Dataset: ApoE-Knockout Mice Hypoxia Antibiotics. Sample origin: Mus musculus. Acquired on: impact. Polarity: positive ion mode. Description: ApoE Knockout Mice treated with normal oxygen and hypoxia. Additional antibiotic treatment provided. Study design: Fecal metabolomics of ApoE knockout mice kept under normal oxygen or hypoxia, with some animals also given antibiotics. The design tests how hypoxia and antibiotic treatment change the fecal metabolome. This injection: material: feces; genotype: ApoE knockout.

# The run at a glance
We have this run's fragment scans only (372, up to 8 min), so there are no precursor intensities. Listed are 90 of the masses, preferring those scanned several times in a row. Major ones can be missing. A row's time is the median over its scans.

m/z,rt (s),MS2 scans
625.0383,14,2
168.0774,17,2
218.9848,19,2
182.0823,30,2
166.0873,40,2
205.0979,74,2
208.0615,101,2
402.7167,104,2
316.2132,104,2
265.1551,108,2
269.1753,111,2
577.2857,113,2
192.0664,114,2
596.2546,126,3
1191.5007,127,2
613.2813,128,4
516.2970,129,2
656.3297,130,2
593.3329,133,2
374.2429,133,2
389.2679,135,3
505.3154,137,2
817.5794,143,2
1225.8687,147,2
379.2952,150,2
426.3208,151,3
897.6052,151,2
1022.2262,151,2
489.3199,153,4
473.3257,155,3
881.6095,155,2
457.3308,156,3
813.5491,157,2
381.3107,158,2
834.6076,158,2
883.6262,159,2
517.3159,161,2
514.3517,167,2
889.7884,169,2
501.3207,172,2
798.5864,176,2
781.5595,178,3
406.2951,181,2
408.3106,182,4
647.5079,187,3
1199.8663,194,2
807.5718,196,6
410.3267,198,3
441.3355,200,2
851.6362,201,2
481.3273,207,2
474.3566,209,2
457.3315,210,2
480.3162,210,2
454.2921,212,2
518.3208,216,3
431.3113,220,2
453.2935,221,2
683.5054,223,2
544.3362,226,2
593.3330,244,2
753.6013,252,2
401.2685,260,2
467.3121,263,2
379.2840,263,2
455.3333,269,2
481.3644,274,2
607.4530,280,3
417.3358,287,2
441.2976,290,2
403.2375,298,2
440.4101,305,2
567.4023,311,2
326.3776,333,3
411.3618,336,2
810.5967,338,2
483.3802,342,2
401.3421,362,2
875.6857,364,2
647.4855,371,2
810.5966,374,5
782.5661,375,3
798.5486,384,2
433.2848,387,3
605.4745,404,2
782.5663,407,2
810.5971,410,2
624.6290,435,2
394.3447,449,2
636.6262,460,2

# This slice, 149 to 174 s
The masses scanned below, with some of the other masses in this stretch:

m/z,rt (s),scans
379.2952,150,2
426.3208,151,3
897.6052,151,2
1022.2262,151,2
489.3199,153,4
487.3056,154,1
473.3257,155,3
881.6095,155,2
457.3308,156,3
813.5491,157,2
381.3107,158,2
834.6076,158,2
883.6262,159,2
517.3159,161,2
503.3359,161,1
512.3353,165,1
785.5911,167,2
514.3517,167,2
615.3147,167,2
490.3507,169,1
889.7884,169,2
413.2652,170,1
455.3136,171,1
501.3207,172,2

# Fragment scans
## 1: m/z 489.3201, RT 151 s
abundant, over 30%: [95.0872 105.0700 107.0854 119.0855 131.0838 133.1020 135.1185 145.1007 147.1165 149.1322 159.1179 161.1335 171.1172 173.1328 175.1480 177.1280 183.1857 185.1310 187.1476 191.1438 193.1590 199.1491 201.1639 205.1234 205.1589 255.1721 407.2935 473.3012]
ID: Likely formula C29H44O6 ([M+H]+, ion C29H45O6+).
Fragment ions:
- m/z 95.0872 C7H11+
- m/z 105.0700 C8H9+
- m/z 107.0854 C8H11+
- m/z 119.0855 C9H11+
- m/z 133.1020 C10H13+
- m/z 135.1185 C10H15+
- m/z 145.1007 C11H13+
- m/z 147.1165 C11H15+
- m/z 149.1322 C11H17+
- m/z 159.1179 C12H15+
- m/z 161.1335 C12H17+
- m/z 171.1172 C13H15+
- m/z 173.1328 C13H17+
- m/z 175.1480 C13H19+
- m/z 177.1280 C12H17O+
- m/z 187.1476 C14H19+
- m/z 191.1438 C13H19O+
- m/z 193.1590 C13H21O+
- m/z 199.1491 C15H19+
- m/z 201.1639 C15H21+
- m/z 205.1234 C13H17O2+
- m/z 205.1589 C14H21O+
- m/z 407.2935 C28H39O2+
Chance of each structure for C29H44O6 [M+H]+:
- 0.15 CC1(C)CCC2(C(=O)O)CCC3=C(CCC4C3(C)CCC3C4(C)CC(O)C(O)C3(C)C(=O)O)C2C1
- 0.85 something else

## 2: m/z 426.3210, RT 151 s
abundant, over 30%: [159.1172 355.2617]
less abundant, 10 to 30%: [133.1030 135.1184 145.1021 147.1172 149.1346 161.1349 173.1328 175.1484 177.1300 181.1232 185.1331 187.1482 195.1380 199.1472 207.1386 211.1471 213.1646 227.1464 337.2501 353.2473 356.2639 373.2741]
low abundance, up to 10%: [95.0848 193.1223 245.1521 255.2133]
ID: Tentatively Muricholic acid, CC(CCC(=O)O)C1CCC2C3C(O)C(O)C4CC(O)CCC4(C)C3CCC12C (C24H40O5, [M+NH4]+). Likely class: Steroids and steroid derivatives.
Fragment ions:
- m/z 95.0848 C7H11+
- m/z 135.1184 C10H15+
- m/z 145.1021 C11H13+
- m/z 147.1172 C11H15+
- m/z 159.1172 C12H15+
- m/z 173.1328 C13H17+
- m/z 175.1484 C13H19+
- m/z 181.1232 C11H17O2+
- m/z 185.1331 C14H17+
- m/z 187.1482 C14H19+
- m/z 193.1223 C12H17O2+
- m/z 195.1380 C12H19O2+
- m/z 199.1472 C15H19+
- m/z 207.1386 C13H19O2+
- m/z 211.1471 C16H19+
- m/z 213.1646 C16H21+
- m/z 355.2617 C24H35O2+
- m/z 373.2741 C24H37O3+
Chance of each structure for C24H40O5 [M+NH4]+:
- 0.70 Muricholic acid, CC(CCC(=O)O)C1CCC2C3C(O)C(O)C4CC(O)CCC4(C)C3CCC12C
- 0.05 CC(CCC(=O)O)C1CCC2C3C(O)CC4CC(O)CCC4(C)C3C(O)CC12C
- 0.25 something else

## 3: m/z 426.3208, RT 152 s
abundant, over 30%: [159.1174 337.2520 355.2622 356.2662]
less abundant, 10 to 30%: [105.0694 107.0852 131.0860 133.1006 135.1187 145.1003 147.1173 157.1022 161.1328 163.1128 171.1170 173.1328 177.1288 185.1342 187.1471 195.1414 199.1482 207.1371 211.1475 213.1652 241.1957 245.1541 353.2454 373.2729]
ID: Tentatively Muricholic acid, CC(CCC(=O)O)C1CCC2C3C(O)C(O)C4CC(O)CCC4(C)C3CCC12C (C24H40O5, [M+NH4]+).
Fragment ions:
- m/z 105.0694 C8H9+
- m/z 107.0852 C8H11+
- m/z 131.0860 C10H11+
- m/z 133.1006 C10H13+
- m/z 145.1003 C11H13+
- m/z 147.1173 C11H15+
- m/z 157.1022 C12H13+
- m/z 159.1174 C12H15+
- m/z 161.1328 C12H17+
- m/z 163.1128 C11H15O+
- m/z 171.1170 C13H15+
- m/z 173.1328 C13H17+
- m/z 177.1288 C12H17O+
- m/z 185.1342 C14H17+
- m/z 187.1471 C14H19+
- m/z 199.1482 C15H19+
- m/z 207.1371 C13H19O2+
- m/z 211.1475 C16H19+
- m/z 213.1652 C16H21+
- m/z 337.2520 C24H33O+
- m/z 355.2622 C24H35O2+
- m/z 373.2729 C24H37O3+
Chance of each structure for C24H40O5 [M+NH4]+:
- 0.69 Muricholic acid, CC(CCC(=O)O)C1CCC2C3C(O)C(O)C4CC(O)CCC4(C)C3CCC12C
- 0.05 CC(CCC(=O)O)C1CCC2C3C(O)CC4CC(O)CCC4(C)C3C(O)CC12C
- 0.26 something else

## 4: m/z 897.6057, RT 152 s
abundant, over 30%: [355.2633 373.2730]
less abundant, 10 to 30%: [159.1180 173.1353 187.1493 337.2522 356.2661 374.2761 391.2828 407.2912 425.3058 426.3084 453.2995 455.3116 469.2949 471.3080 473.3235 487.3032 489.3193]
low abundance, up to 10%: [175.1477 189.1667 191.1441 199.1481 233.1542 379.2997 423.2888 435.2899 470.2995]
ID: Small ions: 159.1180 C12H15+.

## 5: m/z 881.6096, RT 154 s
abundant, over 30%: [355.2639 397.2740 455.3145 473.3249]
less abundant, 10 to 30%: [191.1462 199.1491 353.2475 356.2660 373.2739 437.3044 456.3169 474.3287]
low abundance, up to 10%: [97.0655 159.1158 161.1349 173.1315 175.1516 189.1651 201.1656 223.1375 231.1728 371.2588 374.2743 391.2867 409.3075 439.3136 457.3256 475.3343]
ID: Ion formula probably C46H86N2NaO12+. This ion alone may not settle the call.
Fragment ions:
- m/z 97.0655 C6H9O+
- m/z 189.1651 C14H21+
- m/z 199.1491 C15H19+
- m/z 201.1656 C15H21+
- m/z 391.2867 C24H39O4+

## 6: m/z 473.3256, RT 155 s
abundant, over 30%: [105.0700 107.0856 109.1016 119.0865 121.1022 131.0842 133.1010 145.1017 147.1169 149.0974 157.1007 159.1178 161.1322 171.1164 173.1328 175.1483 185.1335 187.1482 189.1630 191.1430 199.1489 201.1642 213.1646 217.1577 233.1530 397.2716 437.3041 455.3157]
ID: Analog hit: Dumortierigenin | CC1(C)CC(O)C23CC(OC2=O)C2(C)C(=CCC4C5(C)CCC(O)C(C)(C)C5CCC42C)C3C1 | [M+H]+ | delta +1.9793 | +O -CH2. Formula C29H44O5, [M+H]+. The link is tentative.
Fragment ions:
- m/z 105.0700 C8H9+
- m/z 107.0856 C8H11+
- m/z 109.1016 C8H13+
- m/z 119.0865 C9H11+
- m/z 121.1022 C9H13+
- m/z 133.1010 C10H13+
- m/z 145.1017 C11H13+
- m/z 147.1169 C11H15+
- m/z 149.0974 C10H13O+
- m/z 157.1007 C12H13+
- m/z 159.1178 C12H15+
- m/z 161.1322 C12H17+
- m/z 171.1164 C13H15+
- m/z 173.1328 C13H17+
- m/z 175.1483 C13H19+
- m/z 185.1335 C14H17+
- m/z 187.1482 C14H19+
- m/z 189.1630 C14H21+
- m/z 191.1430 C13H19O+
- m/z 199.1489 C15H19+
- m/z 201.1642 C15H21+
- m/z 213.1646 C16H21+
- m/z 217.1577 C15H21O+
- m/z 437.3041 C29H41O3+

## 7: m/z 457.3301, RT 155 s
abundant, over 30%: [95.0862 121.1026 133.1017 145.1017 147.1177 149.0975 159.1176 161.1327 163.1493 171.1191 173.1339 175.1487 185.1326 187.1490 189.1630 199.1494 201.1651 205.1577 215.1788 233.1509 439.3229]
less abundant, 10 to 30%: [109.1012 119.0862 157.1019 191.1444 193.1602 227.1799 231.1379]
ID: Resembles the [M+H-H2O]+ spectrum of Arjungenin (CC1(C)CCC2(C(=O)O)CCC3(C)C(=CCC4C5(C)CC(O)C(O)C(C)(CO)C5CCC43C)C2C1O, m/z 487.3418); the precursor differs by -CH2O. That gives C29H45O4+. The link is tentative.
Fragment ions:
- m/z 95.0862 C7H11+
- m/z 109.1012 C8H13+
- m/z 119.0862 C9H11+
- m/z 121.1026 C9H13+
- m/z 133.1017 C10H13+
- m/z 145.1017 C11H13+
- m/z 147.1177 C11H15+
- m/z 157.1019 C12H13+
- m/z 159.1176 C12H15+
- m/z 161.1327 C12H17+
- m/z 163.1493 C12H19+
- m/z 173.1339 C13H17+
- m/z 175.1487 C13H19+
- m/z 185.1326 C14H17+
- m/z 187.1490 C14H19+
- m/z 189.1630 C14H21+
- m/z 191.1444 C13H19O+
- m/z 199.1494 C15H19+
- m/z 201.1651 C15H21+
- m/z 205.1577 C14H21O+

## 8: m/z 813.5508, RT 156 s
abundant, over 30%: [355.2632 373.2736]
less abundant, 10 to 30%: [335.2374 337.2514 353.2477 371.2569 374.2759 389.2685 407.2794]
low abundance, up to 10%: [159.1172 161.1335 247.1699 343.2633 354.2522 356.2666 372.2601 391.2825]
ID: Ion formula probably C48H77O10+. A better scan would help confirm this.
Fragment ions:
- m/z 159.1172 C12H15+
- m/z 161.1335 C12H17+
- m/z 247.1699 C16H23O2+
- m/z 335.2374 C24H31O+
- m/z 337.2514 C24H33O+
- m/z 343.2633 C23H35O2+
- m/z 353.2477 C24H33O2+
- m/z 355.2632 C24H35O2+
- m/z 371.2569 C24H35O3+
- m/z 373.2736 C24H37O3+
- m/z 389.2685 C24H37O4+
- m/z 391.2825 C24H39O4+
- m/z 407.2794 C24H39O5+
Chance of each structure for C24H38O5 [2M+H]+:
- 0.11 CC(CCC(=O)O)C1CCC2C3C(O)C(=O)C4CC(O)CCC4(C)C3CCC12C
- 0.89 something else

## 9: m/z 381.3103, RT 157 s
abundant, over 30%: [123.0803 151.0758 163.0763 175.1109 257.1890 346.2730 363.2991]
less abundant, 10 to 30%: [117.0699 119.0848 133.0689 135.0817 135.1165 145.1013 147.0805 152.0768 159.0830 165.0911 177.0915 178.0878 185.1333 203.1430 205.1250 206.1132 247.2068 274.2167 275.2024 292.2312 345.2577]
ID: Ion formula probably C22H41N2O3+.
Fragment ions:
- m/z 117.0699 C9H9+
- m/z 119.0848 C9H11+
- m/z 123.0803 C8H11O+
- m/z 135.0817 C9H11O+
- m/z 135.1165 C10H15+
- m/z 145.1013 C11H13+
- m/z 147.0805 C10H11O+
- m/z 151.0758 C9H11O2+
- m/z 163.0763 C10H11O2+
- m/z 165.0911 C10H13O2+
- m/z 175.1109 C12H15O+
- m/z 177.0915 C11H13O2+
- m/z 178.0878 C10H12NO2+
- m/z 185.1333 C14H17+
- m/z 203.1430 C14H19O+
- m/z 247.2068 C17H27O+
- m/z 257.1890 C13H25N2O3+
- m/z 346.2730 C22H36NO2+
- m/z 363.2991 C22H39N2O2+

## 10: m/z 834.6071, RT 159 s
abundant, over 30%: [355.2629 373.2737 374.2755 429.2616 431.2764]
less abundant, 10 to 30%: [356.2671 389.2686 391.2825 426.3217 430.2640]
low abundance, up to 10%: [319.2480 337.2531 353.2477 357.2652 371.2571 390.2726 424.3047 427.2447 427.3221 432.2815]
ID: Ion formula probably C48H84NO10+. Likely class: Steroids and steroid derivatives.
Fragment ions:
- m/z 319.2480 C17H35O5+
- m/z 337.2531 C24H33O+
- m/z 353.2477 C24H33O2+
- m/z 355.2629 C24H35O2+
- m/z 371.2571 C24H35O3+
- m/z 373.2737 C24H37O3+
- m/z 389.2686 C24H37O4+
- m/z 391.2825 C24H39O4+
- m/z 426.3217 C24H44NO5+
- m/z 427.2447 C33H31+
- m/z 431.2764 C33H35+

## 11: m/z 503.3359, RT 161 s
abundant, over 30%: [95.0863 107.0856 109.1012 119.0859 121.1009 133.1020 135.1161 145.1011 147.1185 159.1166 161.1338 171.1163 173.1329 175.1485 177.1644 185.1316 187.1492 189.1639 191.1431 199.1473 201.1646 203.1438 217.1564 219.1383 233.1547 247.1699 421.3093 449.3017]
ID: Likely formula C30H46O6 ([M+H]+, ion C30H47O6+).
Fragment ions:
- m/z 95.0863 C7H11+
- m/z 107.0856 C8H11+
- m/z 109.1012 C8H13+
- m/z 119.0859 C9H11+
- m/z 121.1009 C9H13+
- m/z 133.1020 C10H13+
- m/z 135.1161 C10H15+
- m/z 145.1011 C11H13+
- m/z 147.1185 C11H15+
- m/z 159.1166 C12H15+
- m/z 161.1338 C12H17+
- m/z 171.1163 C13H15+
- m/z 173.1329 C13H17+
- m/z 175.1485 C13H19+
- m/z 177.1644 C13H21+
- m/z 185.1316 C14H17+
- m/z 187.1492 C14H19+
- m/z 189.1639 C14H21+
- m/z 191.1431 C13H19O+
- m/z 199.1473 C15H19+
- m/z 201.1646 C15H21+
- m/z 203.1438 C14H19O+
- m/z 219.1383 C14H19O2+
- m/z 233.1547 C15H21O2+
- m/z 247.1699 C16H23O2+
- m/z 421.3093 C29H41O2+

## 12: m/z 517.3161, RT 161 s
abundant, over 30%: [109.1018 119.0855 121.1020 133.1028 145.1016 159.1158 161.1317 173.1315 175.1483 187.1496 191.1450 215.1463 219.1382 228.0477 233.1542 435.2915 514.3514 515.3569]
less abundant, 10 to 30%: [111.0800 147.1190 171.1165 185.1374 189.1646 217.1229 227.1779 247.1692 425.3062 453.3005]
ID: Likely formula C30H44O7 ([M+H]+, ion C30H45O7+).
Fragment ions:
- m/z 109.1018 C8H13+
- m/z 111.0800 C7H11O+
- m/z 119.0855 C9H11+
- m/z 121.1020 C9H13+
- m/z 133.1028 C10H13+
- m/z 145.1016 C11H13+
- m/z 161.1317 C12H17+
- m/z 171.1165 C13H15+
- m/z 173.1315 C13H17+
- m/z 175.1483 C13H19+
- m/z 187.1496 C14H19+
- m/z 189.1646 C14H21+
- m/z 191.1450 C13H19O+
- m/z 217.1229 C14H17O2+
- m/z 219.1382 C14H19O2+
- m/z 233.1542 C15H21O2+
- m/z 247.1692 C16H23O2+
- m/z 425.3062 C28H41O3+
- m/z 435.2915 C29H39O3+
- m/z 453.3005 C29H41O4+

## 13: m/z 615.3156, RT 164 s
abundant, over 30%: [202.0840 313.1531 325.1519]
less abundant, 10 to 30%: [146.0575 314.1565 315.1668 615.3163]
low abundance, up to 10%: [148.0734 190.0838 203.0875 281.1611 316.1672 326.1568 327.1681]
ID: Tentatively Urobilinogen, CCC1=C(C)C(Cc2[nH]c(Cc3[nH]c(CC4NC(=O)C(C)=C4CC)c(C)c3CCC(=O)O)c(CCC(=O)O)c2C)NC1=O (C33H44N4O6, [M+Na]+).
Chance of each structure for C33H44N4O6 [M+Na]+:
- 0.56 Urobilinogen, CCC1=C(C)C(Cc2[nH]c(Cc3[nH]c(CC4NC(=O)C(C)=C4CC)c(C)c3CCC(=O)O)c(CCC(=O)O)c2C)NC1=O
- 0.16 CCC1=C(C)C(Cc2[nH]c(Cc3[nH]c(CC4NC(=O)C(CC)=C4C)c(C)c3CCC(=O)O)c(CCC(=O)O)c2C)NC1=O
- 0.28 something else

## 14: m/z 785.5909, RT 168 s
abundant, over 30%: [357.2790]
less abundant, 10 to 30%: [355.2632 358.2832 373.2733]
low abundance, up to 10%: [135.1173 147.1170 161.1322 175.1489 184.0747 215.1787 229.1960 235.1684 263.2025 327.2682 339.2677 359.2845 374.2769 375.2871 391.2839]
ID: Composition C48H81O8+; not identified further.
Fragment ions:
- m/z 135.1173 C10H15+
- m/z 147.1170 C11H15+
- m/z 161.1322 C12H17+
- m/z 175.1489 C13H19+
- m/z 215.1787 C16H23+
- m/z 229.1960 C17H25+
- m/z 235.1684 C15H23O2+
- m/z 263.2025 C17H27O2+
- m/z 327.2682 C23H35O+
- m/z 339.2677 C24H35O+
- m/z 355.2632 C24H35O2+
- m/z 357.2790 C24H37O2+
- m/z 373.2733 C24H37O3+
- m/z 391.2839 C24H39O4+

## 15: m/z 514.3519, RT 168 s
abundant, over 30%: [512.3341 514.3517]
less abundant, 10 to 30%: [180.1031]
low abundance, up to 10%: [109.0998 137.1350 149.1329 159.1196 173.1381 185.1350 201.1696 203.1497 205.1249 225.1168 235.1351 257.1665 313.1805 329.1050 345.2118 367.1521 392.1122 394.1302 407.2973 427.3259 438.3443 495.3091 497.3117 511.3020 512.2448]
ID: Small ions: 149.1329 C11H17+.

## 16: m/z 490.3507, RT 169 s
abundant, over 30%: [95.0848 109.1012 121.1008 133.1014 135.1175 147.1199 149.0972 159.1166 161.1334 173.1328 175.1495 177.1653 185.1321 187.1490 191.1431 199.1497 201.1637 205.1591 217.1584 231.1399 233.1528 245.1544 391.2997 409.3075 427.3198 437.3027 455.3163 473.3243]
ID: Likely formula C29H44O5 ([M+NH4]+, ion C29H48NO5+).
Fragment ions:
- m/z 95.0848 C7H11+
- m/z 109.1012 C8H13+
- m/z 121.1008 C9H13+
- m/z 133.1014 C10H13+
- m/z 135.1175 C10H15+
- m/z 149.0972 C10H13O+
- m/z 159.1166 C12H15+
- m/z 161.1334 C12H17+
- m/z 173.1328 C13H17+
- m/z 175.1495 C13H19+
- m/z 177.1653 C13H21+
- m/z 185.1321 C14H17+
- m/z 187.1490 C14H19+
- m/z 191.1431 C13H19O+
- m/z 199.1497 C15H19+
- m/z 201.1637 C15H21+
- m/z 205.1591 C14H21O+
- m/z 217.1584 C15H21O+
- m/z 231.1399 C15H19O2+
- m/z 233.1528 C15H21O2+
- m/z 245.1544 C16H21O2+
- m/z 391.2997 C28H39O+
- m/z 427.3198 C28H43O3+
- m/z 437.3027 C29H41O3+
- m/z 455.3163 C29H43O4+
- m/z 473.3243 C29H45O5+

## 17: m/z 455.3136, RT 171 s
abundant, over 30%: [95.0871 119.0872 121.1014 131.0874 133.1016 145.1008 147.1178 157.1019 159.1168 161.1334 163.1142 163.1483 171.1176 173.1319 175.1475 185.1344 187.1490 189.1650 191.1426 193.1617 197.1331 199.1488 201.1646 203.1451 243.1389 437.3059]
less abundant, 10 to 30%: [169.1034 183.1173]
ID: Elutes with scan 16, and the two masses fit one molecule, C29H44O5, as [M+NH4]+ there and [M+H-H2O]+ here. So this ion is probably C29H43O4+.
Fragment ions:
- m/z 95.0871 C7H11+
- m/z 119.0872 C9H11+
- m/z 121.1014 C9H13+
- m/z 133.1016 C10H13+
- m/z 145.1008 C11H13+
- m/z 147.1178 C11H15+
- m/z 157.1019 C12H13+
- m/z 159.1168 C12H15+
- m/z 161.1334 C12H17+
- m/z 163.1483 C12H19+
- m/z 171.1176 C13H15+
- m/z 173.1319 C13H17+
- m/z 175.1475 C13H19+
- m/z 183.1173 C14H15+
- m/z 185.1344 C14H17+
- m/z 187.1490 C14H19+
- m/z 189.1650 C14H21+
- m/z 191.1426 C13H19O+
- m/z 197.1331 C15H17+
- m/z 199.1488 C15H19+
- m/z 201.1646 C15H21+
- m/z 203.1451 C14H19O+
- m/z 243.1389 C16H19O2+
- m/z 437.3059 C29H41O3+

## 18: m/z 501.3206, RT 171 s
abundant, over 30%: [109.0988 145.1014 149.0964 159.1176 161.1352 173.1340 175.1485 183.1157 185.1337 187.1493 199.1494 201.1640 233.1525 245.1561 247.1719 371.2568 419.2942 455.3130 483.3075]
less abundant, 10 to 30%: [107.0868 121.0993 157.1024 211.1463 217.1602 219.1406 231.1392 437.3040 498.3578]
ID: Composition C30H45O6+; not identified further.
Fragment ions:
- m/z 107.0868 C8H11+
- m/z 145.1014 C11H13+
- m/z 149.0964 C10H13O+
- m/z 157.1024 C12H13+
- m/z 159.1176 C12H15+
- m/z 173.1340 C13H17+
- m/z 175.1485 C13H19+
- m/z 185.1337 C14H17+
- m/z 187.1493 C14H19+
- m/z 199.1494 C15H19+
- m/z 201.1640 C15H21+
- m/z 217.1602 C15H21O+
- m/z 231.1392 C15H19O2+
- m/z 233.1525 C15H21O2+
- m/z 245.1561 C16H21O2+
- m/z 247.1719 C16H23O2+
- m/z 371.2568 C24H35O3+
- m/z 419.2942 C29H39O2+
- m/z 437.3040 C29H41O3+
- m/z 455.3130 C29H43O4+

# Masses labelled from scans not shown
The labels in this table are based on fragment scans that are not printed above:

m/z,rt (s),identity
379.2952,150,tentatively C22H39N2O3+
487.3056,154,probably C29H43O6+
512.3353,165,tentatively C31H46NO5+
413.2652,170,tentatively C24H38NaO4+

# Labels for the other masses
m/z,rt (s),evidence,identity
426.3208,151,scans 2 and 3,"tentatively Muricholic acid, C24H40O5 [M+NH4]+"
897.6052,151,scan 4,unknown
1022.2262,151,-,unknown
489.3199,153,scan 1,probably C29H44O6 [M+H]+
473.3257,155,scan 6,probably C29H44O5 [M+H]+
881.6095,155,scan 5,tentatively C46H86N2NaO12+
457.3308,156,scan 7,C29H45O4+
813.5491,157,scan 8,tentatively C48H77O10+
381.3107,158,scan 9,tentatively C22H41N2O3+
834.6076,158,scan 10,tentatively C48H84NO10+
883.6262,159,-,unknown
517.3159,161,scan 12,probably C30H44O7 [M+H]+
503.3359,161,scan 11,probably C30H46O6 [M+H]+
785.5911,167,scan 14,C48H81O8+
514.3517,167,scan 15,unknown
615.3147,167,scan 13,"tentatively Urobilinogen, C33H44N4O6 [M+Na]+"
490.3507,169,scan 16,probably C29H44O5 [M+NH4]+
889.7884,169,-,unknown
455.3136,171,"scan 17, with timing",probably [M+H-H2O]+ of the molecule that gives 490.3507 (C29H44O5)
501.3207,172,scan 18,C30H45O6+

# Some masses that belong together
- At 169 s, 2 masses probably come from one molecule, C29H44O5: 490.3507 [M+NH4]+ and 455.3136 [M+H-H2O]+.